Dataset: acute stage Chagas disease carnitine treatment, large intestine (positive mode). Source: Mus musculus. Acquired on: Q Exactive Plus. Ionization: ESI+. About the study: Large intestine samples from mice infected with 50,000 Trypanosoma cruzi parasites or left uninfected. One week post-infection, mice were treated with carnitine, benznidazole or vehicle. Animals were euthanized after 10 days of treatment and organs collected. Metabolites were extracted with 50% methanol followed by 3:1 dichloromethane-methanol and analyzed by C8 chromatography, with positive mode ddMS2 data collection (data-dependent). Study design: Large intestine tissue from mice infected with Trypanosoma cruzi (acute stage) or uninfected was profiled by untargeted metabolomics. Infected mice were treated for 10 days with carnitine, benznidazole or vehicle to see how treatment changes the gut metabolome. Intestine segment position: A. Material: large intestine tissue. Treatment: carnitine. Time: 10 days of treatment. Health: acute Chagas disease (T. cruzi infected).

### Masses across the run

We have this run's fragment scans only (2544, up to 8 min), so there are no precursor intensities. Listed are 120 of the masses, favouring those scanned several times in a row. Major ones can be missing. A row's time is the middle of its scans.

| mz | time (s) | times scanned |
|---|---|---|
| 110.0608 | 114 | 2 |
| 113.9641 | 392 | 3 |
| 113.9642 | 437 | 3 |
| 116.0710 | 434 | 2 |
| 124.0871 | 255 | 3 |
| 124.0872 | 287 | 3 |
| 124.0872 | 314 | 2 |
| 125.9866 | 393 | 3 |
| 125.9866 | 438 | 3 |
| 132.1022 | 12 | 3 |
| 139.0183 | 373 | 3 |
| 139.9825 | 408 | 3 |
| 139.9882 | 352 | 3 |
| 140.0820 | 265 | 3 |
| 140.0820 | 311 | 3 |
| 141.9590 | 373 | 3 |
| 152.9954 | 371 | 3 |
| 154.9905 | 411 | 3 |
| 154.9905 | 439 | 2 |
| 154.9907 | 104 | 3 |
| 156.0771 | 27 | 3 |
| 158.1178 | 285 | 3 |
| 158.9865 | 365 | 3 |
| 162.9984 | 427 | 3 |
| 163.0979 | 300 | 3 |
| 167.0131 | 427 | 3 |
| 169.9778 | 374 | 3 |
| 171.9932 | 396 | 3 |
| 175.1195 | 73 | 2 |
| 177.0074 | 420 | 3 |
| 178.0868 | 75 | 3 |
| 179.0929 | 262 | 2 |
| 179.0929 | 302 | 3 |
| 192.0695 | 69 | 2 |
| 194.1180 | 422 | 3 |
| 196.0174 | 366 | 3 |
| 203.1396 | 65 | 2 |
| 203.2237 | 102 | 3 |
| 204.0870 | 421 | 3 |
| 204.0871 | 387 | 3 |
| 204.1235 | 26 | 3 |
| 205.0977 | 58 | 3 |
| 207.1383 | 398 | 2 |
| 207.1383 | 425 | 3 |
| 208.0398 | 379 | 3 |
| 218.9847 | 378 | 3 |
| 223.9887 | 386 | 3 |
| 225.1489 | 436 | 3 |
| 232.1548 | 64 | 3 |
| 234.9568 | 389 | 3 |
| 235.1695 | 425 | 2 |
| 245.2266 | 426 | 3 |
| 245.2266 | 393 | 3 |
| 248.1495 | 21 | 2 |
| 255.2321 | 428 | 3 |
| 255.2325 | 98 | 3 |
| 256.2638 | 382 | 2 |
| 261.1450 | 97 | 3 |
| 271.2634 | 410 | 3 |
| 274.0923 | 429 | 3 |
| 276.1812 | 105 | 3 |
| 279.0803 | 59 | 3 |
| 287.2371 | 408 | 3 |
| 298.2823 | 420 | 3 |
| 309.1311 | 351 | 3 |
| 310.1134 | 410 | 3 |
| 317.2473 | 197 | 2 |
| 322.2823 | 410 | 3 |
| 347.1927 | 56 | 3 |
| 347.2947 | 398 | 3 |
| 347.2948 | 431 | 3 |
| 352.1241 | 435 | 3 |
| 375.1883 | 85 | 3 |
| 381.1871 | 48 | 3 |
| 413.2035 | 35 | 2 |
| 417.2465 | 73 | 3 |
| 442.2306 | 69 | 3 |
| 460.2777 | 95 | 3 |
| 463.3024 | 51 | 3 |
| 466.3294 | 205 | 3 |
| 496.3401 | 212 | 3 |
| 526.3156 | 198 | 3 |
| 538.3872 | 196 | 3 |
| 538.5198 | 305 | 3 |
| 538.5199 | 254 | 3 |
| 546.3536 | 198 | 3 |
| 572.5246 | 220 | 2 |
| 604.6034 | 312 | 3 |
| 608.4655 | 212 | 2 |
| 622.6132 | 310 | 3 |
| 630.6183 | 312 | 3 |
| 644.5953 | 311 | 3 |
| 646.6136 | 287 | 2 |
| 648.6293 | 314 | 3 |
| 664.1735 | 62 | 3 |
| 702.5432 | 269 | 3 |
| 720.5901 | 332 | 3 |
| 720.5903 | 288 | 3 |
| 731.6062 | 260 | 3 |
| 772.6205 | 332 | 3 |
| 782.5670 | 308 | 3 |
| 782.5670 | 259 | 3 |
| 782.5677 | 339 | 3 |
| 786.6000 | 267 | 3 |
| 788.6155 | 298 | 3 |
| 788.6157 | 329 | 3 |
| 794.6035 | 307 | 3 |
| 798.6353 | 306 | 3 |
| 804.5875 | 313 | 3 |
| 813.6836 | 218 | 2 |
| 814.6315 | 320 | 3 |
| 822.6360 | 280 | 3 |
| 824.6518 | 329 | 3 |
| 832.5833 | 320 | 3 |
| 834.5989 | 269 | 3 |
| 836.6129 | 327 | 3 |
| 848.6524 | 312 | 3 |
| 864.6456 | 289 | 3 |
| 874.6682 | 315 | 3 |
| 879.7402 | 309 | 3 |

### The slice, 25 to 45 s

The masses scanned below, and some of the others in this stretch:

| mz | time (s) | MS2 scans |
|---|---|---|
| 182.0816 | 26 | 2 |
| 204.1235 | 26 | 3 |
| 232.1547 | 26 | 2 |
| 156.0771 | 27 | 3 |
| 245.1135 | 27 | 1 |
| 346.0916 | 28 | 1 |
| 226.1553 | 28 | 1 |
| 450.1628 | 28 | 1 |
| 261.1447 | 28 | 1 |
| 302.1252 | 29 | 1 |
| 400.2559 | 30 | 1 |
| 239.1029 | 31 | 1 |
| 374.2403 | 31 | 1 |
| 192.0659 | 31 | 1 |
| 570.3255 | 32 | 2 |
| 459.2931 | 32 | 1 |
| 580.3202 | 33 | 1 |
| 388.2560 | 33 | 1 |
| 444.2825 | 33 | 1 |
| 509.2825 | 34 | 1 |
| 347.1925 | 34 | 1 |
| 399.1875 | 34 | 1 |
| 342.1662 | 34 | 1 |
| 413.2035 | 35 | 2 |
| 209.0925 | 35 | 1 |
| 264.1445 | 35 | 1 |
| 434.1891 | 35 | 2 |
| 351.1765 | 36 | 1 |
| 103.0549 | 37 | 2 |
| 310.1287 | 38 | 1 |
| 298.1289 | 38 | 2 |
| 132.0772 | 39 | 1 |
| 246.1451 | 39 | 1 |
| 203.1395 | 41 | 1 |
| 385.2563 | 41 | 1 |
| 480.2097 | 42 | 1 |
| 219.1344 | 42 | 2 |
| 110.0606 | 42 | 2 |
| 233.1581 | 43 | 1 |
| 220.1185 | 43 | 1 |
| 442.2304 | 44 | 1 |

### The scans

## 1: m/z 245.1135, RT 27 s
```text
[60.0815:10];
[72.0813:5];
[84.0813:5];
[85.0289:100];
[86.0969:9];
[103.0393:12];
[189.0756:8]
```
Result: Ion formula probably C10H17N2O5+. This ion alone may not settle the call. Estimated probability 0.90.
Peak formulas, by exact mass: 189.0756 = C8H13O5+ (C2H4N2 lost) | 103.0393 = C4H7O3+ (C6H10N2O2 lost) | 86.0969 = C5H12N+ (C5H5NO5 lost) | 85.0289 = C4H5O2+ (C6H12N2O3 lost) | 84.0813 = C5H10N+ (C5H7NO5 lost) | 72.0813 = C4H10N+ (C6H7NO5 lost) | 60.0815 = C3H10N+ (C7H7NO5 lost)

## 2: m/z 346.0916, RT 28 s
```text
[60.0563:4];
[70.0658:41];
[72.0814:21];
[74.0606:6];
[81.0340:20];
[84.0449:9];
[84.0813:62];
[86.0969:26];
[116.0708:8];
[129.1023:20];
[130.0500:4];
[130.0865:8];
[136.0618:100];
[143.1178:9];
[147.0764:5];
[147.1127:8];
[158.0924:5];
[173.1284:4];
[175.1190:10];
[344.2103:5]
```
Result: Ion C11H17N5O6P+, likely [M+H]+ of C11H16N5O6P; structure open. Estimated probability 0.91. Likely class: Purine nucleotides. This scan alone may not settle the call.
Peak formulas, by exact mass: 173.1284 = C8H17N2O2+ (C3N3O4P lost) | 158.0924 = C6H12N3O2+ (C5H5N2O4P lost) | 147.0764 = C5H11N2O3+ (C6H6N3O3P lost) | 143.1178 = C7H15N2O+ | 136.0618 = C5H6N5+ | 130.0865 = C6H12NO2+ | 130.0500 = C5H8NO3+ | 129.1023 = C6H13N2O+ | 116.0708 = C5H10NO2+ | 86.0969 = C5H12N+ | 84.0813 = C5H10N+ | 84.0449 = C4H6NO+ | 81.0340 = C5H5O+ | 74.0606 = C3H8NO+ | 72.0814 = C4H10N+ | 70.0658 = C4H8N+
Structure candidates for C11H16N5O6P [M+H]+, most likely first: COP(=O)(O)OCC1OC(n2cnc3c(N)ncnc32)CC1O, p=12% | COC1CC(n2cnc3c(N)ncnc32)OC1COP(=O)(O)O, p=12% | other, p=76%

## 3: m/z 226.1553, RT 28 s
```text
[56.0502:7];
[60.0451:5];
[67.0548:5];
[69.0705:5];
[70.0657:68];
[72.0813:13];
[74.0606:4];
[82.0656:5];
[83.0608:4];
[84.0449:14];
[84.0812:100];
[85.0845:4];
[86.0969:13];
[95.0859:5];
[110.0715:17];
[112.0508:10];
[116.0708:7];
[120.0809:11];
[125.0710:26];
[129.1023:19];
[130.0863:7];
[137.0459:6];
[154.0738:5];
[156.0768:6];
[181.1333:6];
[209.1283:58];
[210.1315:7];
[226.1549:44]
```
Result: Ion C11H20N3O2+, likely [M+H]+ of C11H19N3O2; structure open. Estimated probability 0.83.
Peak formulas, by exact mass: 226.1549 = C11H20N3O2+ precursor | 209.1283 = C11H17N2O2+ (NH3 lost) | 181.1333 = C10H17N2O+ (CH3NO lost) | 156.0768 = C6H10N3O2+ (C5H10 lost) | 130.0863 = C6H12NO2+ (C5H8N2 lost) | 129.1023 = C6H13N2O+ (C5H7NO lost) | 125.0710 = C6H9N2O+ (C5H11NO lost) | 120.0809 = C8H10N+ (C3H10N2O2 lost) | 116.0708 = C5H10NO2+ (C6H10N2 lost) | 112.0508 = C4H6N3O+ (C7H14O lost) | 110.0715 = C5H8N3+ (C6H12O2 lost) | 95.0859 = C7H11+ (C4H9N3O2 lost) | 86.0969 = C5H12N+ (C6H8N2O2 lost) | 84.0812 = C5H10N+ (C6H10N2O2 lost) | 84.0449 = C4H6NO+ (C7H14N2O lost) | 83.0608 = C4H7N2+ (C7H13NO2 lost) | 82.0656 = C5H8N+ (C6H12N2O2 lost) | 74.0606 = C3H8NO+ (C8H12N2O lost) | 72.0813 = C4H10N+ (C7H10N2O2 lost) | 70.0657 = C4H8N+ (C7H12N2O2 lost) | 69.0705 = C5H9+ (C6H11N3O2 lost) | 67.0548 = C5H7+ (C6H13N3O2 lost) | 60.0451 = C2H6NO+ (C9H14N2O lost) | 56.0502 = C3H6N+ (C8H14N2O2 lost)

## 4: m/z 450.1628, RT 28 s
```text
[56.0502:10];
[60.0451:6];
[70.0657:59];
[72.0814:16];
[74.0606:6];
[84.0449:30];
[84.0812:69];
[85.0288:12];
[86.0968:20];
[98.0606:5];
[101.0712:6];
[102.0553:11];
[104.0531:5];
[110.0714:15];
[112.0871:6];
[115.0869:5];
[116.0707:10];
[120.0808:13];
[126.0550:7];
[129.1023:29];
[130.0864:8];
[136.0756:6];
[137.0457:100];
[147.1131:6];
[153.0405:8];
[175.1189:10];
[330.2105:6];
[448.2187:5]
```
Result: Fragments with one fitting formula: 147.1131 C6H15N2O2+, 120.0808 C8H10N+, 116.0707 C5H10NO2+, 102.0553 C4H8NO2+, 101.0712 C4H9N2O+, 98.0606 C5H8NO+, 86.0968 C5H12N+, 85.0288 C4H5O2+, 84.0812 C5H10N+, 84.0449 C4H6NO+, 74.0606 C3H8NO+, 72.0814 C4H10N+, 70.0657 C4H8N+, 60.0451 C2H6NO+, 56.0502 C3H6N+. Tentative formulas, best first: C19H24N5O8+ 0.14. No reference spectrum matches.

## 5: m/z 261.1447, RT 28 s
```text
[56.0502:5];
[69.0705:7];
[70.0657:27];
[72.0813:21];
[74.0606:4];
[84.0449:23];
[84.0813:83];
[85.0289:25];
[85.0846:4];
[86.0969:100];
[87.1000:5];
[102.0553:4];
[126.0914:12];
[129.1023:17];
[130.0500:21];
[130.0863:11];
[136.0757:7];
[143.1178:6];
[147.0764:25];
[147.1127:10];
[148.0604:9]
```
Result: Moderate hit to Leu-Glu, CC(C)CC(N)C(=O)NC(CCC(=O)O)C(=O)O; C11H20N2O5 as [M+H]+. The formula is firmer than the structure.
Peak formulas, by exact mass: 148.0604 = C5H10NO4+ (C6H11NO lost) | 147.1127 = C6H15N2O2+ (C5H6O3 lost) | 147.0764 = C5H11N2O3+ (C6H10O2 lost) | 143.1178 = C7H15N2O+ (C4H6O4 lost) | 136.0757 = C8H10NO+ | 130.0863 = C6H12NO2+ (C5H9NO3 lost) | 130.0500 = C5H8NO3+ (C6H13NO2 lost) | 129.1023 = C6H13N2O+ (C5H8O4 lost) | 102.0553 = C4H8NO2+ (C7H13NO3 lost) | 86.0969 = C5H12N+ (C6H9NO5 lost) | 85.0289 = C4H5O2+ (C7H16N2O3 lost) | 84.0813 = C5H10N+ (C6H11NO5 lost) | 84.0449 = C4H6NO+ (C7H15NO4 lost) | 72.0813 = C4H10N+ (C7H11NO5 lost) | 70.0657 = C4H8N+ (C7H13NO5 lost) | 69.0705 = C5H9+ (C6H12N2O5 lost)

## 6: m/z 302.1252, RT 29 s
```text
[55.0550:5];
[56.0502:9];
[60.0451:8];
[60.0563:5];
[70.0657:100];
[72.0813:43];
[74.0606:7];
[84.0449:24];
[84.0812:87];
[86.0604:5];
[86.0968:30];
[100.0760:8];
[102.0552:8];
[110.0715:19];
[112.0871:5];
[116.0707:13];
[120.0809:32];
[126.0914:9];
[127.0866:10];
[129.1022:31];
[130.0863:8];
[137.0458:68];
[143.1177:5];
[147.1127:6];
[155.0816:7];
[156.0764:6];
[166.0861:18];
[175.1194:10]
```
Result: Tentative formulas, best first: C14H16N5O3+ 0.50. If right, neutral C14H15N5O3, [M+H]+. Under C14H16N5O3+: peaks explained: 166.0861 C9H12NO2+, 156.0764 C6H10N3O2+, 155.0816 C7H11N2O2+, 137.0458 C5H5N4O+, 130.0863 C6H12NO2+, 127.0866 C6H11N2O+, 126.0914 C7H12NO+, 120.0809 C8H10N+, 116.0707 C5H10NO2+, 112.0871 C5H10N3+, 110.0715 C5H8N3+, 102.0552 C4H8NO2+, 100.0760 C5H10NO+, 86.0604 C4H8NO+, 84.0812 C5H10N+, 84.0449 C4H6NO+, 74.0606 C3H8NO+, 72.0813 C4H10N+, 70.0657 C4H8N+, 60.0451 C2H6NO+, 56.0502 C3H6N+, 55.0550 C4H7+. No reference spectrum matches.

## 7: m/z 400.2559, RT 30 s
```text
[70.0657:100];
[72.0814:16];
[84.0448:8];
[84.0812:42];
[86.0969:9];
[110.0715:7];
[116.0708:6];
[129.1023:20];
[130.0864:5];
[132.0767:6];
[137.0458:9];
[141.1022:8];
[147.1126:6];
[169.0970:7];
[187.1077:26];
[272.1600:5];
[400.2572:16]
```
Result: Ion C18H34N5O5+, likely [M+H]+ of C18H33N5O5; structure open. Estimated probability 0.75.
Peak formulas, by exact mass: 400.2572 = C18H34N5O5+ precursor | 272.1600 = C12H22N3O4+ (C6H12N2O lost) | 187.1077 = C8H15N2O3+ | 169.0970 = C8H13N2O2+ | 147.1126 = C6H15N2O2+ | 141.1022 = C7H13N2O+ | 132.0767 = C4H10N3O2+ | 130.0864 = C6H12NO2+ | 129.1023 = C6H13N2O+ | 116.0708 = C5H10NO2+ | 110.0715 = C5H8N3+ | 86.0969 = C5H12N+ | 84.0812 = C5H10N+ | 84.0448 = C4H6NO+ | 72.0814 = C4H10N+ | 70.0657 = C4H8N+
Structure candidates for C18H33N5O5 [M+H]+, most likely first: CC(C)C(NC(=O)CNC(=O)C1CCCN1)C(=O)NC(CCCCN)C(=O)O (in silico), p=9% | CC(C)C(NC(=O)C1CCCN1C(=O)CN)C(=O)NC(CCCCN)C(=O)O (in silico), p=4% | other, p=87%

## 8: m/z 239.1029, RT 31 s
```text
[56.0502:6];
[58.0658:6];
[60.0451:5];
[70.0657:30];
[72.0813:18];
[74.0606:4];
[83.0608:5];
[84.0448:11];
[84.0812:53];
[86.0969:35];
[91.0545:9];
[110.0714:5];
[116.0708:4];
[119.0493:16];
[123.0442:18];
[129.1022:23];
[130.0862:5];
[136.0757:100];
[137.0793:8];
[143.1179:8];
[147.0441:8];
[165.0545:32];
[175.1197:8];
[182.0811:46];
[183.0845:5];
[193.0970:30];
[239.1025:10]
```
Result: Tentative: Gly-Tyr (C11H14N2O4, [M+H]+), C(=O)(O)C(Cc1ccc(O)cc1)NC(=O)CN, or a close isomer.
Peak formulas, by exact mass: 239.1025 = C11H15N2O4+ precursor | 193.0970 = C10H13N2O2+ (CH2O2 lost) | 182.0811 = C9H12NO3+ (C2H3NO lost) | 165.0545 = C9H9O3+ (C2H6N2O lost) | 147.0441 = C9H7O2+ (C2H8N2O2 lost) | 136.0757 = C8H10NO+ (C3H5NO3 lost) | 130.0862 = C6H12NO2+ (C5H3NO2 lost) | 123.0442 = C7H7O2+ (C4H8N2O2 lost) | 119.0493 = C8H7O+ (C3H8N2O3 lost) | 116.0708 = C5H10NO2+ (C6H5NO2 lost) | 91.0545 = C7H7+ (C4H8N2O4 lost) | 86.0969 = C5H12N+ (C6H3NO4 lost) | 84.0812 = C5H10N+ (C6H5NO4 lost) | 72.0813 = C4H10N+ (C7H5NO4 lost) | 70.0657 = C4H8N+ (C7H7NO4 lost)

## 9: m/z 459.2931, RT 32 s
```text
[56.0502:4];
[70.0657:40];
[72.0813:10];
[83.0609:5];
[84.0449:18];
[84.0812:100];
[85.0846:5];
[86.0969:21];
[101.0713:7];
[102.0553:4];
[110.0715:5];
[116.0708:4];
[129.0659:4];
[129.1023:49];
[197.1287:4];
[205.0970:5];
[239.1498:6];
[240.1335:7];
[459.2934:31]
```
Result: Ion C20H39N6O6+, likely [M+H]+ of C20H38N6O6; structure open. Estimated probability 0.98.
Peak formulas, by exact mass: 459.2934 = C20H39N6O6+ precursor | 205.0970 = C11H13N2O2+ | 197.1287 = C10H17N2O2+ | 129.1023 = C6H13N2O+ | 129.0659 = C5H9N2O2+ | 116.0708 = C5H10NO2+ | 110.0715 = C5H8N3+ | 102.0553 = C4H8NO2+ | 101.0713 = C4H9N2O+ | 86.0969 = C5H12N+ | 84.0812 = C5H10N+ | 84.0449 = C4H6NO+ | 83.0609 = C4H7N2+ | 72.0813 = C4H10N+ | 70.0657 = C4H8N+ | 56.0502 = C3H6N+
Structure candidates for C20H38N6O6 [M+H]+, most likely first: CC(C)CC(NC(=O)C(CCC(N)=O)NC(=O)C(N)CCCCN)C(=O)NC(C)C(=O)O (in silico), p=11% | CCC(C)C(NC(=O)C(CCC(N)=O)NC(=O)C(N)CCCCN)C(=O)NC(C)C(=O)O (in silico), p=4% | other, p=85%

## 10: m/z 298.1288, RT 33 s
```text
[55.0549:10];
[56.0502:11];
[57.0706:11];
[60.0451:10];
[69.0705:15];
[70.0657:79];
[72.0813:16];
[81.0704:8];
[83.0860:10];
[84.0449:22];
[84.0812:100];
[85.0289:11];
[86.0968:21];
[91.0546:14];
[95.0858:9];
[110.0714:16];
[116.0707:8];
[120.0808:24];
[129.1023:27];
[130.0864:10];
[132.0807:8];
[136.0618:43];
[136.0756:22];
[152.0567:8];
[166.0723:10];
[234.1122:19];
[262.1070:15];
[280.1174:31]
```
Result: Ion formula probably C14H20NO6+. This scan alone may not settle the call. Estimated probability 0.80.
Peak formulas, by exact mass: 280.1174 = C14H18NO5+ (H2O lost) | 262.1070 = C14H16NO4+ (2 H2O lost) | 234.1122 = C13H16NO3+ (CH2O2 + H2O lost) | 166.0723 = C5H12NO5+ (C9H8O lost) | 152.0567 = C4H10NO5+ (C10H10O lost) | 136.0756 = C8H10NO+ (C6H10O5 lost) | 136.0618 = C4H10NO4+ (C10H10O2 lost) | 132.0807 = C9H10N+ (C5H10O6 lost) | 130.0864 = C6H12NO2+ (C8H8O4 lost) | 120.0808 = C8H10N+ (C6H10O6 lost) | 116.0707 = C5H10NO2+ (C9H10O4 lost) | 95.0858 = C7H11+ | 91.0546 = C7H7+ | 86.0968 = C5H12N+ | 85.0289 = C4H5O2+ | 84.0812 = C5H10N+ | 84.0449 = C4H6NO+ | 83.0860 = C6H11+ | 81.0704 = C6H9+ | 72.0813 = C4H10N+ | 70.0657 = C4H8N+ | 69.0705 = C5H9+ | 60.0451 = C2H6NO+ | 57.0706 = C4H9+ | 56.0502 = C3H6N+ | 55.0549 = C4H7+

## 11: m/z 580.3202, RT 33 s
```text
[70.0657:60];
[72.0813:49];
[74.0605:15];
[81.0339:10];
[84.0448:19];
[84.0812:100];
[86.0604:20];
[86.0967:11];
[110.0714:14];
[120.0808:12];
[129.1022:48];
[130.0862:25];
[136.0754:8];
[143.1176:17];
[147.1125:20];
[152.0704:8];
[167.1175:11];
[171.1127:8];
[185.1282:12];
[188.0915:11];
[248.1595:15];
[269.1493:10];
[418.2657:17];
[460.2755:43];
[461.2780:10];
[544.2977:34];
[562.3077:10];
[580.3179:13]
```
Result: Neutral losses: 2 H2O to 544.2977, C6H10O5 to 418.2657. Fragments with one fitting formula: 147.1125 C6H15N2O2+, 120.0808 C8H10N+, 86.0967 C5H12N+, 86.0604 C4H8NO+, 84.0812 C5H10N+, 84.0448 C4H6NO+, 81.0339 C5H5O+, 74.0605 C3H8NO+, 72.0813 C4H10N+, 70.0657 C4H8N+. Tentative formulas, best first: C33H46N3O4S+ 0.18. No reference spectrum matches.

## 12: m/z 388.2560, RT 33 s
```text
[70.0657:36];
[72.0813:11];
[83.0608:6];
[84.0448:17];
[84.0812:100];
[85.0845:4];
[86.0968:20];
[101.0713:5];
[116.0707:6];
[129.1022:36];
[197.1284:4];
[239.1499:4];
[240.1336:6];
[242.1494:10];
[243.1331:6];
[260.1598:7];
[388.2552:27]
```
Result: Ion C17H34N5O5+, likely [M+H]+ of C17H33N5O5; structure open. Estimated probability 0.93.
Peak formulas, by exact mass: 388.2552 = C17H34N5O5+ precursor | 260.1598 = C11H22N3O4+ (C6H12N2O lost) | 242.1494 = C11H20N3O3+ (C6H14N2O2 lost) | 240.1336 = C11H18N3O3+ (C6H16N2O2 lost) | 239.1499 = C11H19N4O2+ (C6H15NO3 lost) | 197.1284 = C10H17N2O2+ (C7H17N3O3 lost) | 129.1022 = C6H13N2O+ | 116.0707 = C5H10NO2+ | 101.0713 = C4H9N2O+ | 86.0968 = C5H12N+ | 84.0812 = C5H10N+ | 84.0448 = C4H6NO+ | 83.0608 = C4H7N2+ | 72.0813 = C4H10N+ | 70.0657 = C4H8N+
Structure candidates for C17H33N5O5 [M+H]+, most likely first: glutaminylisoleucyllysine, CCC(C)C(NC(=O)C(N)CCC(N)=O)C(=O)NC(CCCCN)C(=O)O, p=16% | glutaminylleucyllysine, CC(C)CC(NC(=O)C(N)CCC(N)=O)C(=O)NC(CCCCN)C(=O)O, p=14% | other, p=70%

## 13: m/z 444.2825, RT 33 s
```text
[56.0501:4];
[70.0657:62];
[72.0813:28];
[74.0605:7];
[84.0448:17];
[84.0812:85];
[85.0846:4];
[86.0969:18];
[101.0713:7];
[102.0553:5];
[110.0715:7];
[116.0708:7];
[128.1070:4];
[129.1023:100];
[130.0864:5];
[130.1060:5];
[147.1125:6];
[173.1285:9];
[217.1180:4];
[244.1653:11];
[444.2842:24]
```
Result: Ion C20H38N5O6+, likely [M+H]+ of C20H37N5O6; structure open. Estimated probability 0.92.
Peak formulas, by exact mass: 444.2842 = C20H38N5O6+ precursor | 244.1653 = C11H22N3O3+ | 217.1180 = C9H17N2O4+ | 173.1285 = C8H17N2O2+ | 147.1125 = C6H15N2O2+ | 130.0864 = C6H12NO2+ | 129.1023 = C6H13N2O+ | 128.1070 = C7H14NO+ | 116.0708 = C5H10NO2+ | 110.0715 = C5H8N3+ | 102.0553 = C4H8NO2+ | 101.0713 = C4H9N2O+ | 86.0969 = C5H12N+ | 84.0812 = C5H10N+ | 84.0448 = C4H6NO+ | 74.0605 = C3H8NO+ | 72.0813 = C4H10N+ | 70.0657 = C4H8N+ | 56.0501 = C3H6N+

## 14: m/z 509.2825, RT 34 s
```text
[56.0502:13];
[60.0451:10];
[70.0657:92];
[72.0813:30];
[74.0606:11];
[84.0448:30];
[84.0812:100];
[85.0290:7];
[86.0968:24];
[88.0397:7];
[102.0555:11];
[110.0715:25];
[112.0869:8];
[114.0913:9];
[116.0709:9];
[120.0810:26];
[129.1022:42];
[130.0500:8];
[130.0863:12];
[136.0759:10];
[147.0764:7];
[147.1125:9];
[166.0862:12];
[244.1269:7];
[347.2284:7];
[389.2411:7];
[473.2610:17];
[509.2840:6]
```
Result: Neutral losses: 2 H2O to 473.2610. Fragments with one fitting formula: 147.1125 C6H15N2O2+, 147.0764 C5H11N2O3+, 130.0500 C5H8NO3+, 120.0810 C8H10N+, 116.0709 C5H10NO2+, 112.0869 C5H10N3+, 102.0555 C4H8NO2+, 88.0397 C3H6NO2+, 86.0968 C5H12N+, 85.0290 C4H5O2+, 84.0812 C5H10N+, 84.0448 C4H6NO+, 74.0606 C3H8NO+, 72.0813 C4H10N+, 70.0657 C4H8N+, 60.0451 C2H6NO+, 56.0502 C3H6N+. Tentative formulas, best first: C21H41N4O10+ 0.26. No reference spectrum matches.

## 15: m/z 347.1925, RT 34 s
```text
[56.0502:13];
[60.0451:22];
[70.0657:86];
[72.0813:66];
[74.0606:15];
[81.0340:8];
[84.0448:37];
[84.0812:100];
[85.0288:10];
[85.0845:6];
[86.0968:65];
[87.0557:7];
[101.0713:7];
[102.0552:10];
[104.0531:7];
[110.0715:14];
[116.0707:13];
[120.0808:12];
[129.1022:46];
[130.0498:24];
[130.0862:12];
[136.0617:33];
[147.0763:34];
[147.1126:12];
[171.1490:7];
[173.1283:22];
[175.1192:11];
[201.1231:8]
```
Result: Tentatively Gln-Leu-Ser, CC(C)CC(NC(=O)C(N)CCC(N)=O)C(=O)NC(CO)C(=O)O or a related isomer (C14H26N4O6, [M+H]+). Estimated probability 0.51.
Peak formulas, by exact mass: 201.1231 = C9H17N2O3+ (C5H10N2O3 lost) | 175.1192 = C6H15N4O2+ (C8H12O4 lost) | 173.1283 = C8H17N2O2+ (C6H10N2O4 lost) | 171.1490 = C9H19N2O+ (C5H8N2O5 lost) | 147.1126 = C6H15N2O2+ | 147.0763 = C5H11N2O3+ | 136.0617 = C4H10NO4+ | 130.0862 = C6H12NO2+ | 130.0498 = C5H8NO3+ | 129.1022 = C6H13N2O+ | 120.0808 = C8H10N+ | 116.0707 = C5H10NO2+ | 110.0715 = C5H8N3+ | 102.0552 = C4H8NO2+ | 101.0713 = C4H9N2O+ | 87.0557 = C3H7N2O+ | 86.0968 = C5H12N+ | 85.0288 = C4H5O2+ | 84.0812 = C5H10N+ | 84.0448 = C4H6NO+ | 81.0340 = C5H5O+ | 74.0606 = C3H8NO+ | 72.0813 = C4H10N+ | 70.0657 = C4H8N+ | 60.0451 = C2H6NO+ | 56.0502 = C3H6N+

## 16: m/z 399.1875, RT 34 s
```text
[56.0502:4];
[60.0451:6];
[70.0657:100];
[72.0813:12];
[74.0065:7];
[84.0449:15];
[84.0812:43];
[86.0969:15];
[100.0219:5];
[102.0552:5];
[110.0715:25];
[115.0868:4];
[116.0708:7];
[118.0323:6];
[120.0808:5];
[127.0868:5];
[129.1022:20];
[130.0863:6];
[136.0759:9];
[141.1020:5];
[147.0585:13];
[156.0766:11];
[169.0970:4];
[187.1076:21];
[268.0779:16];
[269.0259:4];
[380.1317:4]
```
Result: Ion C17H27N4O7+, likely [M+H]+ of C17H26N4O7; structure open. Estimated probability 0.93.
Peak formulas, by exact mass: 187.1076 = C8H15N2O3+ | 169.0970 = C8H13N2O2+ | 156.0766 = C6H10N3O2+ | 141.1020 = C7H13N2O+ | 136.0759 = C8H10NO+ | 130.0863 = C6H12NO2+ | 129.1022 = C6H13N2O+ | 127.0868 = C6H11N2O+ | 120.0808 = C8H10N+ | 116.0708 = C5H10NO2+ | 115.0868 = C5H11N2O+ | 110.0715 = C5H8N3+ | 102.0552 = C4H8NO2+ | 86.0969 = C5H12N+ | 84.0812 = C5H10N+ | 84.0449 = C4H6NO+ | 72.0813 = C4H10N+ | 70.0657 = C4H8N+ | 60.0451 = C2H6NO+ | 56.0502 = C3H6N+

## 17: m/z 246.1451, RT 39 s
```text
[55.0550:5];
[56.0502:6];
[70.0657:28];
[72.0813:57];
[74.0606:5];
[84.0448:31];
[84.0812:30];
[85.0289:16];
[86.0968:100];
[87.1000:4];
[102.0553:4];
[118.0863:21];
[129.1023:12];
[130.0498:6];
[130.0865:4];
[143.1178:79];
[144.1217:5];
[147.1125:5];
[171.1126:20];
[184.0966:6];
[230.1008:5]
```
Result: Ion C10H20N3O4+, likely [M+H]+ of C10H19N3O4; structure open. Estimated probability 0.98. Likely class: Carboxylic acids and derivatives.
Peak formulas, by exact mass: 184.0966 = C9H14NO3+ (CH6N2O lost) | 171.1126 = C8H15N2O2+ (C2H5NO2 lost) | 147.1125 = C6H15N2O2+ (C4H5NO2 lost) | 143.1178 = C7H15N2O+ (C3H5NO3 lost) | 130.0865 = C6H12NO2+ (C4H8N2O2 lost) | 130.0498 = C5H8NO3+ (C5H12N2O lost) | 129.1023 = C6H13N2O+ (C4H7NO3 lost) | 118.0863 = C5H12NO2+ (C5H8N2O2 lost) | 102.0553 = C4H8NO2+ (C6H12N2O2 lost) | 86.0968 = C5H12N+ (C5H8N2O4 lost) | 85.0289 = C4H5O2+ (C6H15N3O2 lost) | 84.0812 = C5H10N+ (C5H10N2O4 lost) | 84.0448 = C4H6NO+ (C6H14N2O3 lost) | 74.0606 = C3H8NO+ (C7H12N2O3 lost) | 72.0813 = C4H10N+ (C6H10N2O4 lost) | 70.0657 = C4H8N+ (C6H12N2O4 lost) | 56.0502 = C3H6N+ (C7H14N2O4 lost) | 55.0550 = C4H7+ (C6H13N3O4 lost)
Structure candidates for C10H19N3O4 [M+H]+, most likely first: Gly-Leu-Gly, CC(C)CC(NC(=O)CN)C(=O)NCC(=O)O, p=10% | Gly-Ile-Gly, CCC(C)C(NC(=O)CN)C(=O)NCC(=O)O, p=6% | other, p=84%

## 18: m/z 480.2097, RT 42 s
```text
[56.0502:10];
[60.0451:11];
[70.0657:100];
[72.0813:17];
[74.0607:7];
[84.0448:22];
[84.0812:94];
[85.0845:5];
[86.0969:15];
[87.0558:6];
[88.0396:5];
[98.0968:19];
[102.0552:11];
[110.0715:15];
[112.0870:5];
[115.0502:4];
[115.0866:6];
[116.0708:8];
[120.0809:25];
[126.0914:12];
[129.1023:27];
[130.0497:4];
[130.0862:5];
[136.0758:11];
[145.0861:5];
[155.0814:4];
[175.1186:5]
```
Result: Ion formula C21H30N5O8+; adduct and structure open. Estimated probability 0.92.
Peak formulas, by exact mass: 175.1186 = C6H15N4O2+ | 155.0814 = C7H11N2O2+ | 145.0861 = C7H13O3+ | 136.0758 = C8H10NO+ | 130.0862 = C6H12NO2+ | 130.0497 = C5H8NO3+ | 129.1023 = C6H13N2O+ | 126.0914 = C7H12NO+ | 120.0809 = C8H10N+ | 116.0708 = C5H10NO2+ | 115.0866 = C5H11N2O+ | 115.0502 = C4H7N2O2+ | 112.0870 = C5H10N3+ | 110.0715 = C5H8N3+ | 102.0552 = C4H8NO2+ | 98.0968 = C6H12N+ | 88.0396 = C3H6NO2+ | 87.0558 = C3H7N2O+ | 86.0969 = C5H12N+ | 84.0812 = C5H10N+ | 84.0448 = C4H6NO+ | 74.0607 = C3H8NO+ | 72.0813 = C4H10N+ | 70.0657 = C4H8N+ | 60.0451 = C2H6NO+ | 56.0502 = C3H6N+

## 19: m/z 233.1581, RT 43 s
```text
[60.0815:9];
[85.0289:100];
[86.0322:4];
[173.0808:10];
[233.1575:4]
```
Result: Ion formula C11H22NO4+; adduct and structure open. The selected precursor is its M+1 isotope peak. Estimated probability 0.98.

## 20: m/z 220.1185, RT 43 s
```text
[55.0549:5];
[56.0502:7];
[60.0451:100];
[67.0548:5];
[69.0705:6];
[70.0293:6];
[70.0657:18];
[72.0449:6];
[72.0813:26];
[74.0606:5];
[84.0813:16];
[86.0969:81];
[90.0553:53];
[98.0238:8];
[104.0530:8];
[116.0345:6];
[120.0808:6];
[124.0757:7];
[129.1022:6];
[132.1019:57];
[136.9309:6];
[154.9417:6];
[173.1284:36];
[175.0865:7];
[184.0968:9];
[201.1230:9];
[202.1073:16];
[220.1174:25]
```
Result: Tentatively pantothenic acid, CC(C)(CO)C(O)C(=O)NCCC(=O)O (C9H17NO5, [M+H]+). Estimated probability 0.58.
Peak formulas, by exact mass: 220.1174 = C9H18NO5+ precursor | 202.1073 = C9H16NO4+ (H2O lost) | 184.0968 = C9H14NO3+ (2 H2O lost) | 132.1019 = C6H14NO2+ (C3H4O3 lost) | 124.0757 = C7H10NO+ | 120.0808 = C8H10N+ | 116.0345 = C4H6NO3+ (C5H12O2 lost) | 98.0238 = C4H4NO2+ | 90.0553 = C3H8NO2+ (C6H10O3 lost) | 86.0969 = C5H12N+ (C4H6O5 lost) | 84.0813 = C5H10N+ (C4H8O5 lost) | 74.0606 = C3H8NO+ (C6H10O4 lost) | 72.0813 = C4H10N+ (C5H8O5 lost) | 72.0449 = C3H6NO+ (C6H12O4 lost) | 70.0657 = C4H8N+ (C5H10O5 lost) | 70.0293 = C3H4NO+ (C6H14O4 lost) | 69.0705 = C5H9+ (C4H9NO5 lost) | 67.0548 = C5H7+ (C4H11NO5 lost) | 60.0451 = C2H6NO+ (C7H12O4 lost) | 56.0502 = C3H6N+ (C6H12O5 lost) | 55.0549 = C4H7+ (C5H11NO5 lost)
Structure candidates for C9H17NO5 [M+H]+, most likely first: pantothenic acid, CC(C)(CO)C(O)C(=O)NCCC(=O)O, p=58% | other, p=42%

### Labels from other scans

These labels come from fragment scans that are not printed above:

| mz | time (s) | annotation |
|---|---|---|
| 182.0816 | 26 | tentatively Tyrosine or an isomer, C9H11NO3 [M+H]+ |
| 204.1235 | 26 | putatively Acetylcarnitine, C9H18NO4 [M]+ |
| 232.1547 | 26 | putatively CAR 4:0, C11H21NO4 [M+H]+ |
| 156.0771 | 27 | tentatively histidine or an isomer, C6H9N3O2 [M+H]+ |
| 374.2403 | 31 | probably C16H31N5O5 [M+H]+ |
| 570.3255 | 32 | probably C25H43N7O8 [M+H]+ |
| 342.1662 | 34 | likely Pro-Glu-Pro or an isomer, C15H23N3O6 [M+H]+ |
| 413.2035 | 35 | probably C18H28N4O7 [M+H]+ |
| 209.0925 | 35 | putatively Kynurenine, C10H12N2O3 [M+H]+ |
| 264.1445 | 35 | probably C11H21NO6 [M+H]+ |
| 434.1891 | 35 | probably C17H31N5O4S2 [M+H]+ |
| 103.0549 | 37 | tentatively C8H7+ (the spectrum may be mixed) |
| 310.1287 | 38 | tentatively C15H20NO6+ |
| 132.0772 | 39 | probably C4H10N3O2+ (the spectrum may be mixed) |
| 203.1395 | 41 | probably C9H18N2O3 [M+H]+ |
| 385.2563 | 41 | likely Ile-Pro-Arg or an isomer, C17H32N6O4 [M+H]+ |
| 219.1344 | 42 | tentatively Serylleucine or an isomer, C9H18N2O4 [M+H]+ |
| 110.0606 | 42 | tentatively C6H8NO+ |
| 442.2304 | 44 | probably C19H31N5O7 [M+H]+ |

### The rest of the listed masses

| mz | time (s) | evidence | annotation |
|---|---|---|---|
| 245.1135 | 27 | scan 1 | tentatively C10H17N2O5+ |
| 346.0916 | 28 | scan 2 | probably C11H16N5O6P [M+H]+ |
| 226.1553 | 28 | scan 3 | probably C11H19N3O2 [M+H]+ |
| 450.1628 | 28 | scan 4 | unknown |
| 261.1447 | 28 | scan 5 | tentatively Leu-Glu or an isomer, C11H20N2O5 [M+H]+ |
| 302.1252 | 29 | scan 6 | unknown |
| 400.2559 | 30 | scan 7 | probably C18H33N5O5 [M+H]+ |
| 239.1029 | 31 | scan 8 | tentatively Gly-Tyr or an isomer, C11H14N2O4 [M+H]+ |
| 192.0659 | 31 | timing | probably [M+H-NH3]+ of the molecule that gives 209.0925 (putatively Kynurenine) |
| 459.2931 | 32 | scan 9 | probably C20H38N6O6 [M+H]+ |
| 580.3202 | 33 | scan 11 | unknown |
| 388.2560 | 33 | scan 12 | probably C17H33N5O5 [M+H]+ |
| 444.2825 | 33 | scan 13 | probably C20H37N5O6 [M+H]+ |
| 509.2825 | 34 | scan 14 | unknown |
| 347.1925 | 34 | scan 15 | tentatively Gln-Leu-Ser or an isomer, C14H26N4O6 [M+H]+ |
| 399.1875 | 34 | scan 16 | probably C17H26N4O7 [M+H]+ |
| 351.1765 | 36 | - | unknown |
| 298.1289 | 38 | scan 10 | tentatively C14H20NO6+ |
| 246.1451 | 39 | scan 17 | probably C10H19N3O4 [M+H]+ |
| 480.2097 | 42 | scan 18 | C21H30N5O8+ |
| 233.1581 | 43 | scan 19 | perhaps an isotope peak of C11H22NO4+ |
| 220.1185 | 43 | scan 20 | tentatively pantothenic acid, C9H17NO5 [M+H]+ |

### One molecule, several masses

- At 35 s, 2 masses probably come from one molecule, putatively Kynurenine (C10H12N2O3): 209.0925 [M+H]+ and 192.0659 [M+H-NH3]+.